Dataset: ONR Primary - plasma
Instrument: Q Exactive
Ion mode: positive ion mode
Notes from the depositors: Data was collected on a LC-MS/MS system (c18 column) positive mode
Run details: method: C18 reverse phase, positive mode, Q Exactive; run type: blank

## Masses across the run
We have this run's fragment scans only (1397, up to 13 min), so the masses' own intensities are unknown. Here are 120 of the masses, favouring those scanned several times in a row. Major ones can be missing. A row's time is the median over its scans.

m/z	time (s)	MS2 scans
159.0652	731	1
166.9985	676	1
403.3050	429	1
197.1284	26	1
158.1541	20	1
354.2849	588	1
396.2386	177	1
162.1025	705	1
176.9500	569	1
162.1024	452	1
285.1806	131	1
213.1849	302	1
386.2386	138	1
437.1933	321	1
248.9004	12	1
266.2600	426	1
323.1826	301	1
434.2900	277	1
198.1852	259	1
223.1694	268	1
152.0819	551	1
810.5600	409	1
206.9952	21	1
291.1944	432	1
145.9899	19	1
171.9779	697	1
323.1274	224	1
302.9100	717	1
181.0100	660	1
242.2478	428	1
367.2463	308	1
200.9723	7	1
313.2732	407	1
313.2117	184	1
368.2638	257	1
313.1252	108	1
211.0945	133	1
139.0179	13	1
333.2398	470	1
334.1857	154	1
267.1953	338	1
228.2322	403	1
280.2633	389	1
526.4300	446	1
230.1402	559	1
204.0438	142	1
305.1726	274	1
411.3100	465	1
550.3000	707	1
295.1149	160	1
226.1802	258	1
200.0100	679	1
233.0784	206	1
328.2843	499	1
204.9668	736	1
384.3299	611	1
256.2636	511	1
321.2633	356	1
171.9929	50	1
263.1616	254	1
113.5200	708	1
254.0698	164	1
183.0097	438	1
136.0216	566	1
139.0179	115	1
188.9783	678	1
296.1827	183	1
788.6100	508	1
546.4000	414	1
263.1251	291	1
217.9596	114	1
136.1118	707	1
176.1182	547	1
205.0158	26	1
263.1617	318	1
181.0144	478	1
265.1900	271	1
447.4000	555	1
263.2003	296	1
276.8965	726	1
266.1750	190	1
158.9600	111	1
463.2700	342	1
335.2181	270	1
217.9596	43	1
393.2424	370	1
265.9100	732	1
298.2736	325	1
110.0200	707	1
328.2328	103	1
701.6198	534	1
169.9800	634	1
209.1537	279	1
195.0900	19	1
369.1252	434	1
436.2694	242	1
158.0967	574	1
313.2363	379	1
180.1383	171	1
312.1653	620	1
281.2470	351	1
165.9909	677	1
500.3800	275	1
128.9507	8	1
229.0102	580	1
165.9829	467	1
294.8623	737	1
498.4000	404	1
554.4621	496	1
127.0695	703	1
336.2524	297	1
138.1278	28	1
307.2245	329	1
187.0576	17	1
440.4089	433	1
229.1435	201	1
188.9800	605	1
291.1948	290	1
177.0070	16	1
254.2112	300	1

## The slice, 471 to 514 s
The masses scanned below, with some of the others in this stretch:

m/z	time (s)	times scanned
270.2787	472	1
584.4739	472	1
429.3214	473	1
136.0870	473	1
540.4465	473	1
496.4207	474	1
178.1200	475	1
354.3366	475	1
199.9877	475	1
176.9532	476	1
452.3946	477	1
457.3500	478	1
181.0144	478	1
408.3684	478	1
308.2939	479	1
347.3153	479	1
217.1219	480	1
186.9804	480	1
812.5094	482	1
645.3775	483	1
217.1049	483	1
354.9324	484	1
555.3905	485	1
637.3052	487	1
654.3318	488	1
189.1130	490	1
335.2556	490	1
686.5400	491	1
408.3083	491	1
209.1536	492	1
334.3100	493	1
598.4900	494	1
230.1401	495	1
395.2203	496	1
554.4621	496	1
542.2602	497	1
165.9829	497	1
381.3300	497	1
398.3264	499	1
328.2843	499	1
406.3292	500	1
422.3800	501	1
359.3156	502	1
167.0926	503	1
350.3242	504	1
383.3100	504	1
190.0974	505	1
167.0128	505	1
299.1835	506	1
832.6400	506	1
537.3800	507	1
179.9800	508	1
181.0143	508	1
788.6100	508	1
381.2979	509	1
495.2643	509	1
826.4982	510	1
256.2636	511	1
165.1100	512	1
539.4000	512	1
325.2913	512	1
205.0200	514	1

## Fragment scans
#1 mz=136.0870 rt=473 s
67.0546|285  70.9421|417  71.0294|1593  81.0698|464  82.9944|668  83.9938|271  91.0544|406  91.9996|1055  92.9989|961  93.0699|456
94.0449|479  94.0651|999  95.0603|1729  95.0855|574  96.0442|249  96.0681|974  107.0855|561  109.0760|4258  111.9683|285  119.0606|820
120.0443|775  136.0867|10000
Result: Tentative composition C7H10N3+. (p = 0.78).
Peaks:
- 67.0546 C5H7+ (C2H3N3 lost)
- 81.0698 C6H9+ (CHN3 lost)
- 94.0651 C6H8N+ (CH2N2 lost)
- 95.0603 C5H7N2+ (C2H3N lost)
- 109.0760 C6H9N2+ (HCN lost)
- 119.0606 C7H7N2+ (NH3 lost)
- 136.0867 precursor

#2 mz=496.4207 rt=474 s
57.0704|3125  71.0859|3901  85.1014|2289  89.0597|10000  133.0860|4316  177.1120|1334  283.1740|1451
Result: [M+NH4]+ of C26H54O7; a weak lead is 3,6,9,12,15,18-Hexaoxadotriacontan-1-ol, CCCCCCCCCCCCCCOCCOCCOCCOCCOCCOCCO or something close to it. (p = 0.59). Likely class: Organooxygen compounds.
Peaks:
- 57.0704 C4H9+
- 71.0859 C5H11+
- 85.1014 C6H13+
- 283.1740 C12H27O7+

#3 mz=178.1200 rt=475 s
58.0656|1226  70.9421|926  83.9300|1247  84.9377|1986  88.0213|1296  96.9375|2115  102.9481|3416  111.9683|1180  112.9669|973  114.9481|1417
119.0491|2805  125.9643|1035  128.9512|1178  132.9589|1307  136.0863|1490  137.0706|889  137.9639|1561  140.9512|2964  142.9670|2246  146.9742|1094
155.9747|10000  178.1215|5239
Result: Low-mass fragments fit 136.0863 C7H10N3+, 58.0656 C3H8N+.

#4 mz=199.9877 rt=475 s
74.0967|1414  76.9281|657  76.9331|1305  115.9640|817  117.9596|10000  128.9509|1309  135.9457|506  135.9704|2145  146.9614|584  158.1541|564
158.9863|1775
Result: Reads as inorganic or metal-containing ion. (p = 0.80)

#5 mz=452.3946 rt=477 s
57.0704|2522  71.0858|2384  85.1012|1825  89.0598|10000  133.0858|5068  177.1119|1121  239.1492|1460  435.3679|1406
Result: [M+NH4]+ of C24H50O6; a weak lead is CCCCCCCCCCCCCCOCCOCCOCCOCCOCCO or something close to it. (p = 0.55). Likely class: Organooxygen compounds.
Peaks:
- 57.0704 C4H9+
- 71.0858 C5H11+
- 85.1012 C6H13+
- 239.1492 C10H23O6+
- 435.3679 C24H51O6+ (NH3 lost)

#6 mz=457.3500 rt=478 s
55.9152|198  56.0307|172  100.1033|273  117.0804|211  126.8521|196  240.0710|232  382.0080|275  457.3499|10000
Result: Comes out with scan 5, and the two masses fit one molecule, C24H50O6, as [M+NH4]+ there and [M+Na]+ here. So this ion is probably C24H50NaO6+.

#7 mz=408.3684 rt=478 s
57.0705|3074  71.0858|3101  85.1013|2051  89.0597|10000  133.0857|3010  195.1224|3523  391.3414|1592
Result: [M+NH4]+ of C22H46O5; a weak lead is 2-[2-[2-(2-tetradecoxyethoxy)ethoxy]ethoxy]ethanol, CCCCCCCCCCCCCCOCCOCCOCCOCCO or something close to it. (p = 0.50). Likely class: Organooxygen compounds.
Peaks:
- 57.0705 C4H9+
- 71.0858 C5H11+
- 85.1013 C6H13+
- 195.1224 C8H19O5+
- 391.3414 C22H47O5+ (NH3 lost)

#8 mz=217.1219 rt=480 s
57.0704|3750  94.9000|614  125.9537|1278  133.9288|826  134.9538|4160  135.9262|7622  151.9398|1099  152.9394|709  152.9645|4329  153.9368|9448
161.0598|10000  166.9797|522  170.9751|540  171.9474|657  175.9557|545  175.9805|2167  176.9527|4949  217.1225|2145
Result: Ion formula C14H17O2+; adduct and structure open. This scan alone may not settle the call. Much of the strong signal is not assigned to this ion.

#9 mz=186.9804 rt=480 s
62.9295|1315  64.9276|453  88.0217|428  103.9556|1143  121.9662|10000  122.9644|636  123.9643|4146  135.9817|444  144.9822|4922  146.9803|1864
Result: Reads as inorganic or metal-containing ion. (p = 0.80)

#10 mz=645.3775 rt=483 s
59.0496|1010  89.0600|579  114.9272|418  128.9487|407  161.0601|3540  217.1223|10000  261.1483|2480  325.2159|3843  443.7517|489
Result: Tentative formulas, best first: C40H53O7+ 0.58. The first would be C40H52O7 as [M+H]+. If C40H53O7+: fragment formulas: 325.2159 C22H29O2+, 261.1483 C16H21O3+, 217.1223 C14H17O2+, 161.0601 C10H9O2+, 59.0496 C3H7O+.

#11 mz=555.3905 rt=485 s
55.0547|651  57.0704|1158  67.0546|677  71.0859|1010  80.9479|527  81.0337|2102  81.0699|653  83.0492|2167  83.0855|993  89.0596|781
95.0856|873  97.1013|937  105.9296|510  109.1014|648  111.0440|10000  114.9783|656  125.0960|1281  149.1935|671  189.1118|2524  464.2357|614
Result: Low-mass fragments fit 125.0960 C8H13O+, 111.0440 C6H7O2+, 109.1014 C8H13+, 97.1013 C7H13+, 95.0856 C7H11+, 89.0596 C4H9O2+, 83.0855 C6H11+, 83.0492 C5H7O+, 81.0699 C6H9+, 81.0337 C5H5O+, 71.0859 C5H11+, 67.0546 C5H7+, 57.0704 C4H9+, 55.0547 C4H7+. Tentative formulas, best first: C31H55O8+ 0.30.

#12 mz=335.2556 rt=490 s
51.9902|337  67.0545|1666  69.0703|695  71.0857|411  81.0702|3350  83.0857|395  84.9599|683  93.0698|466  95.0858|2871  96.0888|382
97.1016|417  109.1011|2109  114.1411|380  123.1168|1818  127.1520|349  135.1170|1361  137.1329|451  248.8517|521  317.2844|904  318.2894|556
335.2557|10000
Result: Tentative composition C19H36NaO3+. (p = 0.64).
Peaks:
- 67.0545 C5H7+
- 69.0703 C5H9+
- 71.0857 C5H11+
- 81.0702 C6H9+
- 83.0857 C6H11+
- 93.0698 C7H9+
- 95.0858 C7H11+
- 97.1016 C7H13+
- 109.1011 C8H13+
- 123.1168 C9H15+
- 135.1170 C10H15+
- 137.1329 C10H17+
- 335.2557 precursor

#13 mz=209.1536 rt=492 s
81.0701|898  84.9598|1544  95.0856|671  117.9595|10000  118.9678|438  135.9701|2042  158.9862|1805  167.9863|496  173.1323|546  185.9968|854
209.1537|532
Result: Tentative composition C13H21O2+. Much of the strong signal is not assigned to this ion.

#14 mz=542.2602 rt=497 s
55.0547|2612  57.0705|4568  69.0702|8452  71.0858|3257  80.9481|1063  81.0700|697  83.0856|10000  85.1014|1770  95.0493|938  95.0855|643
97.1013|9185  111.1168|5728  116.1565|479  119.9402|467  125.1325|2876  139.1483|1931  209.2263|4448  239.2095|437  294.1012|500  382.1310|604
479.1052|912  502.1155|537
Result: Tentative formulas, best first: C26H40NO11+ 0.73; C27H44NO6S2+ 0.11. The first would be C26H36O11 as [M+NH4]+. If C26H40NO11+: assigned product ions: 209.2263 C15H29+, 139.1483 C10H19+, 125.1325 C9H17+, 111.1168 C8H15+, 97.1013 C7H13+, 95.0855 C7H11+, 95.0493 C6H7O+, 85.1014 C6H13+, 83.0856 C6H11+, 81.0700 C6H9+, 71.0858 C5H11+, 69.0702 C5H9+, 57.0705 C4H9+, 55.0547 C4H7+.

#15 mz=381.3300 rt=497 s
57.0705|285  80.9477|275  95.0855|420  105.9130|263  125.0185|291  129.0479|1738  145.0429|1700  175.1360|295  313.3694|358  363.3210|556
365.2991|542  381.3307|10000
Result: Low-mass fragments fit 95.0855 C7H11+, 57.0705 C4H9+.

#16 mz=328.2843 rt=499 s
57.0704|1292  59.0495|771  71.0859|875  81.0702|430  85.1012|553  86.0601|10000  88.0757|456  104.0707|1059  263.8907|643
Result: [M+H]+ of C19H37NO3; probably Margaroylglycine, CCCCCCCCCCCCCCCCC(=O)NCC(=O)O or a near isomer. (p = 0.78). Likely class: Fatty Acyls.
Peaks:
- 57.0704 C4H9+
- 59.0495 C3H7O+
- 71.0859 C5H11+
- 81.0702 C6H9+
- 85.1012 C6H13+
- 86.0601 C4H8NO+
- 88.0757 C4H10NO+
- 104.0707 C4H10NO2+

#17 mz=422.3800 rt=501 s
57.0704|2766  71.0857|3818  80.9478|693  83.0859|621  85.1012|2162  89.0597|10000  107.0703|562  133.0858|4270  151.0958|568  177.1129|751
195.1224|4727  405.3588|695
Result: Low-mass fragments fit 133.0858 C6H13O3+, 107.0703 C4H11O3+, 89.0597 C4H9O2+, 85.1012 C6H13+, 83.0859 C6H11+, 71.0857 C5H11+, 57.0704 C4H9+.

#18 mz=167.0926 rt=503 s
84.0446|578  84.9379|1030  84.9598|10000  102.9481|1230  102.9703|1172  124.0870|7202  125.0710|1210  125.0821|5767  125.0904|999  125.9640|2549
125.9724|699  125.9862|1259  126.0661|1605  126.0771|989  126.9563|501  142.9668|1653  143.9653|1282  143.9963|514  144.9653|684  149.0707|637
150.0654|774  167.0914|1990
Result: Ion C7H11N4O+, likely [M+H]+ of C7H10N4O; structure open.

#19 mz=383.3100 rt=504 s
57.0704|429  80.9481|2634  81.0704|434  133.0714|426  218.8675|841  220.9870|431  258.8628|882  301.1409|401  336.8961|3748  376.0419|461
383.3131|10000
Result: Low-mass fragments fit 81.0704 C6H9+, 57.0704 C4H9+.

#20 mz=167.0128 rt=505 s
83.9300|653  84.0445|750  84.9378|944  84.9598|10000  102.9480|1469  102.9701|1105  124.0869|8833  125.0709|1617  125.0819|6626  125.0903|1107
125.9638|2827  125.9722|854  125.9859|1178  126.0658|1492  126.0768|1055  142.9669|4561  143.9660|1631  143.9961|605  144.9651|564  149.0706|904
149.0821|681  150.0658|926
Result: Reads as inorganic or metal-containing ion. This scan alone may not settle the call. (p = 0.78)

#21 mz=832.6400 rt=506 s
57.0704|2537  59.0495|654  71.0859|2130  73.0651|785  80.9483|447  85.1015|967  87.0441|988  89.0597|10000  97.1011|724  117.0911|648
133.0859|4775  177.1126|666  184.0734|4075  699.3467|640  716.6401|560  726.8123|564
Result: Low-mass fragments fit 133.0859 C6H13O3+, 117.0911 C6H13O2+, 97.1011 C7H13+, 89.0597 C4H9O2+, 87.0441 C4H7O2+, 85.1015 C6H13+, 73.0651 C4H9O+, 71.0859 C5H11+, 59.0495 C3H7O+, 57.0704 C4H9+.

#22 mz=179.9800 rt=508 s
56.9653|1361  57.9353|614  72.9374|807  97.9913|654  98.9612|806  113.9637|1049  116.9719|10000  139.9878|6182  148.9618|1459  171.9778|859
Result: Reads as inorganic or metal-containing ion. (p = 0.80)

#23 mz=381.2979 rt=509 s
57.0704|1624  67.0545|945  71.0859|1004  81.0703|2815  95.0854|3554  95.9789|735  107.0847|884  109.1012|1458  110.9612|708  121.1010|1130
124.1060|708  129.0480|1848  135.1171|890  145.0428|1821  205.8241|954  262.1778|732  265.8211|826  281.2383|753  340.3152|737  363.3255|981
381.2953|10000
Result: Low-mass fragments fit 135.1171 C10H15+, 121.1010 C9H13+, 109.1012 C8H13+, 95.0854 C7H11+, 81.0703 C6H9+, 71.0859 C5H11+, 67.0545 C5H7+, 57.0704 C4H9+.

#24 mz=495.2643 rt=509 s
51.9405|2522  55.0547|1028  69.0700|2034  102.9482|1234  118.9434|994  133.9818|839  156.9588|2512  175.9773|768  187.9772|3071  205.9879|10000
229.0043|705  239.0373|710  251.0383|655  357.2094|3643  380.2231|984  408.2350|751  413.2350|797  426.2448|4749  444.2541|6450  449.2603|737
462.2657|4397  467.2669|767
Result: Low-mass fragments fit 69.0700 C5H9+, 55.0547 C4H7+.

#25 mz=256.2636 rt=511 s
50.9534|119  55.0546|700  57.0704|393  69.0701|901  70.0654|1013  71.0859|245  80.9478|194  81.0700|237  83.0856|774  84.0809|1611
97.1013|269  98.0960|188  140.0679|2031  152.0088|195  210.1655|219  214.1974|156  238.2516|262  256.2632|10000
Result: Ion formula C16H34NO+; adduct and structure open. (p = 0.93).
Peaks:
- 55.0546 C4H7+
- 57.0704 C4H9+
- 69.0701 C5H9+
- 70.0654 C4H8N+
- 71.0859 C5H11+
- 81.0700 C6H9+
- 83.0856 C6H11+
- 84.0809 C5H10N+
- 97.1013 C7H13+
- 98.0960 C6H12N+
- 256.2632 precursor

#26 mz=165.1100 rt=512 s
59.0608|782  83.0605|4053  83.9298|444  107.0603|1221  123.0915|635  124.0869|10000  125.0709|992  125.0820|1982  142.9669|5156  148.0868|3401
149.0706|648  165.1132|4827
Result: Low-mass fragments fit 83.0605 C4H7N2+, 59.0608 C2H7N2+.

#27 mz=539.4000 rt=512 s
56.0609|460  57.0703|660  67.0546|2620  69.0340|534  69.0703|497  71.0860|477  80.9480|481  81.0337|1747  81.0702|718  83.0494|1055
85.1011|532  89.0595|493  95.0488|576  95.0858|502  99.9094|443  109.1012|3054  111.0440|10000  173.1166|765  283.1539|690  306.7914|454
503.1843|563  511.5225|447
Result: Low-mass fragments fit 111.0440 C6H7O2+, 109.1012 C8H13+, 95.0858 C7H11+, 85.1011 C6H13+, 83.0494 C5H7O+, 81.0702 C6H9+, 81.0337 C5H5O+, 69.0340 C4H5O+, 67.0546 C5H7+, 57.0703 C4H9+.

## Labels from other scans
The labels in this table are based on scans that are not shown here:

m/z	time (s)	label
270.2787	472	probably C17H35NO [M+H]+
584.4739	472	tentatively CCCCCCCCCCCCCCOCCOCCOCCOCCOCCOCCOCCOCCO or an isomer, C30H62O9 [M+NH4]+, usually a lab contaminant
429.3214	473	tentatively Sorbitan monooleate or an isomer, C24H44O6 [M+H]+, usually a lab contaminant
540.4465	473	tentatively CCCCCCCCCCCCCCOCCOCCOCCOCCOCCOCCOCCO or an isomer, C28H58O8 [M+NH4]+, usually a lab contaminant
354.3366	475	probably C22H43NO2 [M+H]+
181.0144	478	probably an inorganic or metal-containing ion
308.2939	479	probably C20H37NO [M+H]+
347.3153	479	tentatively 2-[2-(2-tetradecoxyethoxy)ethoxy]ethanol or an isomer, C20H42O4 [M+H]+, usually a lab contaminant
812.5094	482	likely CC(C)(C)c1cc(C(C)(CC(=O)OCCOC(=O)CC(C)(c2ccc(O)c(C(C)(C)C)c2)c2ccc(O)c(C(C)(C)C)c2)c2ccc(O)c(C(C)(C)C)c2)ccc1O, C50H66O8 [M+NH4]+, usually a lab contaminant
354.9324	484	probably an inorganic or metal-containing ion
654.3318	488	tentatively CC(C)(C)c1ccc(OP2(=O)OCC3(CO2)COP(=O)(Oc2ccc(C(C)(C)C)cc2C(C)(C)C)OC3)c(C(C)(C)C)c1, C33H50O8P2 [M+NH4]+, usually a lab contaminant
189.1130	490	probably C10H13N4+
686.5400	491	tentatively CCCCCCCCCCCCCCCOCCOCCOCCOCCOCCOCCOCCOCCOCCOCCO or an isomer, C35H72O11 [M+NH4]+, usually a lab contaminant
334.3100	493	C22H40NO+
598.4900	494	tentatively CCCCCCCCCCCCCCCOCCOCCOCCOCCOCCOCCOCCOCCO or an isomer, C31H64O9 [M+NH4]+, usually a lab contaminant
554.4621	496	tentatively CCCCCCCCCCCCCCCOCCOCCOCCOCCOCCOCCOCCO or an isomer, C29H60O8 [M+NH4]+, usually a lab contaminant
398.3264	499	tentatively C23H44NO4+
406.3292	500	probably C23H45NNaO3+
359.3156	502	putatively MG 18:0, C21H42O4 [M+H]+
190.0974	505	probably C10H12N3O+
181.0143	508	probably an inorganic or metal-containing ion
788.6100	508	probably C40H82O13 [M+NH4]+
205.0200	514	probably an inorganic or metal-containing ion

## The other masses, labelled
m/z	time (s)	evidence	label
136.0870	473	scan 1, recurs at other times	tentatively C7H10N3+ (perhaps background, or a peak's tail)
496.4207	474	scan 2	tentatively 3,6,9,12,15,18-Hexaoxadotriacontan-1-ol or an isomer, C26H54O7 [M+NH4]+, usually a lab contaminant
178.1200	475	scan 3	unassigned
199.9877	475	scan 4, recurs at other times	probably an inorganic or metal-containing ion (perhaps background, or a peak's tail)
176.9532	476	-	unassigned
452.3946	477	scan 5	tentatively CCCCCCCCCCCCCCOCCOCCOCCOCCOCCO or an isomer, C24H50O6 [M+NH4]+, usually a lab contaminant
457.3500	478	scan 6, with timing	probably [M+Na]+ of the molecule that gives 452.3946 (tentatively CCCCCCCCCCCCCCOCCOCCOCCOCCOCCO or an isomer), usually a lab contaminant
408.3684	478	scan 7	tentatively 2-[2-[2-(2-tetradecoxyethoxy)ethoxy]ethoxy]ethanol or an isomer, C22H46O5 [M+NH4]+, usually a lab contaminant
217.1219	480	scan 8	probably C14H17O2+ (the spectrum may be mixed)
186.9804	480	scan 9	probably an inorganic or metal-containing ion
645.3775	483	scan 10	unassigned
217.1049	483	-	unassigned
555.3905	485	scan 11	unassigned
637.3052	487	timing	probably [M+H]+ of the molecule that gives 654.3318 (C33H50O8P2), usually a lab contaminant
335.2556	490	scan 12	tentatively C19H36NaO3+
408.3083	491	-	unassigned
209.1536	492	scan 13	tentatively C13H21O2+ (the spectrum may be mixed)
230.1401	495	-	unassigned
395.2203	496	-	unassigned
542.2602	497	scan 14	unassigned
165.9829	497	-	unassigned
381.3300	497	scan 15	unassigned
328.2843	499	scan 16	likely Margaroylglycine or an isomer, C19H37NO3 [M+H]+
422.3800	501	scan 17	unassigned
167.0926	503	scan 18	probably C7H10N4O [M+H]+
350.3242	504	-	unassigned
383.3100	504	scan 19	unassigned
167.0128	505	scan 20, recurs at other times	probably an inorganic or metal-containing ion (perhaps background, or a peak's tail)
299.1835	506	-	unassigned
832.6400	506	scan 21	unassigned
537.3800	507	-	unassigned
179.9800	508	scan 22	probably an inorganic or metal-containing ion
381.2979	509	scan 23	unassigned
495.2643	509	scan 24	unassigned
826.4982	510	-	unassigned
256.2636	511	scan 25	C16H34NO+
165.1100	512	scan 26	unassigned
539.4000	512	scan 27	unassigned
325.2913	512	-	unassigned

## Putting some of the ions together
- At 477 s, 2 masses probably come from one molecule, tentatively CCCCCCCCCCCCCCOCCOCCOCCOCCOCCO or an isomer (C24H50O6), usually a lab contaminant: 452.3946 [M+NH4]+ and 457.3500 [M+Na]+.
- At 488 s, 2 masses probably come from one molecule, tentatively CC(C)(C)c1ccc(OP2(=O)OCC3(CO2)COP(=O)(Oc2ccc(C(C)(C)C)cc2C(C)(C)C)OC3)c(C(C)(C)C)c1 (C33H50O8P2), usually a lab contaminant: 654.3318 [M+NH4]+ and 637.3052 [M+H]+.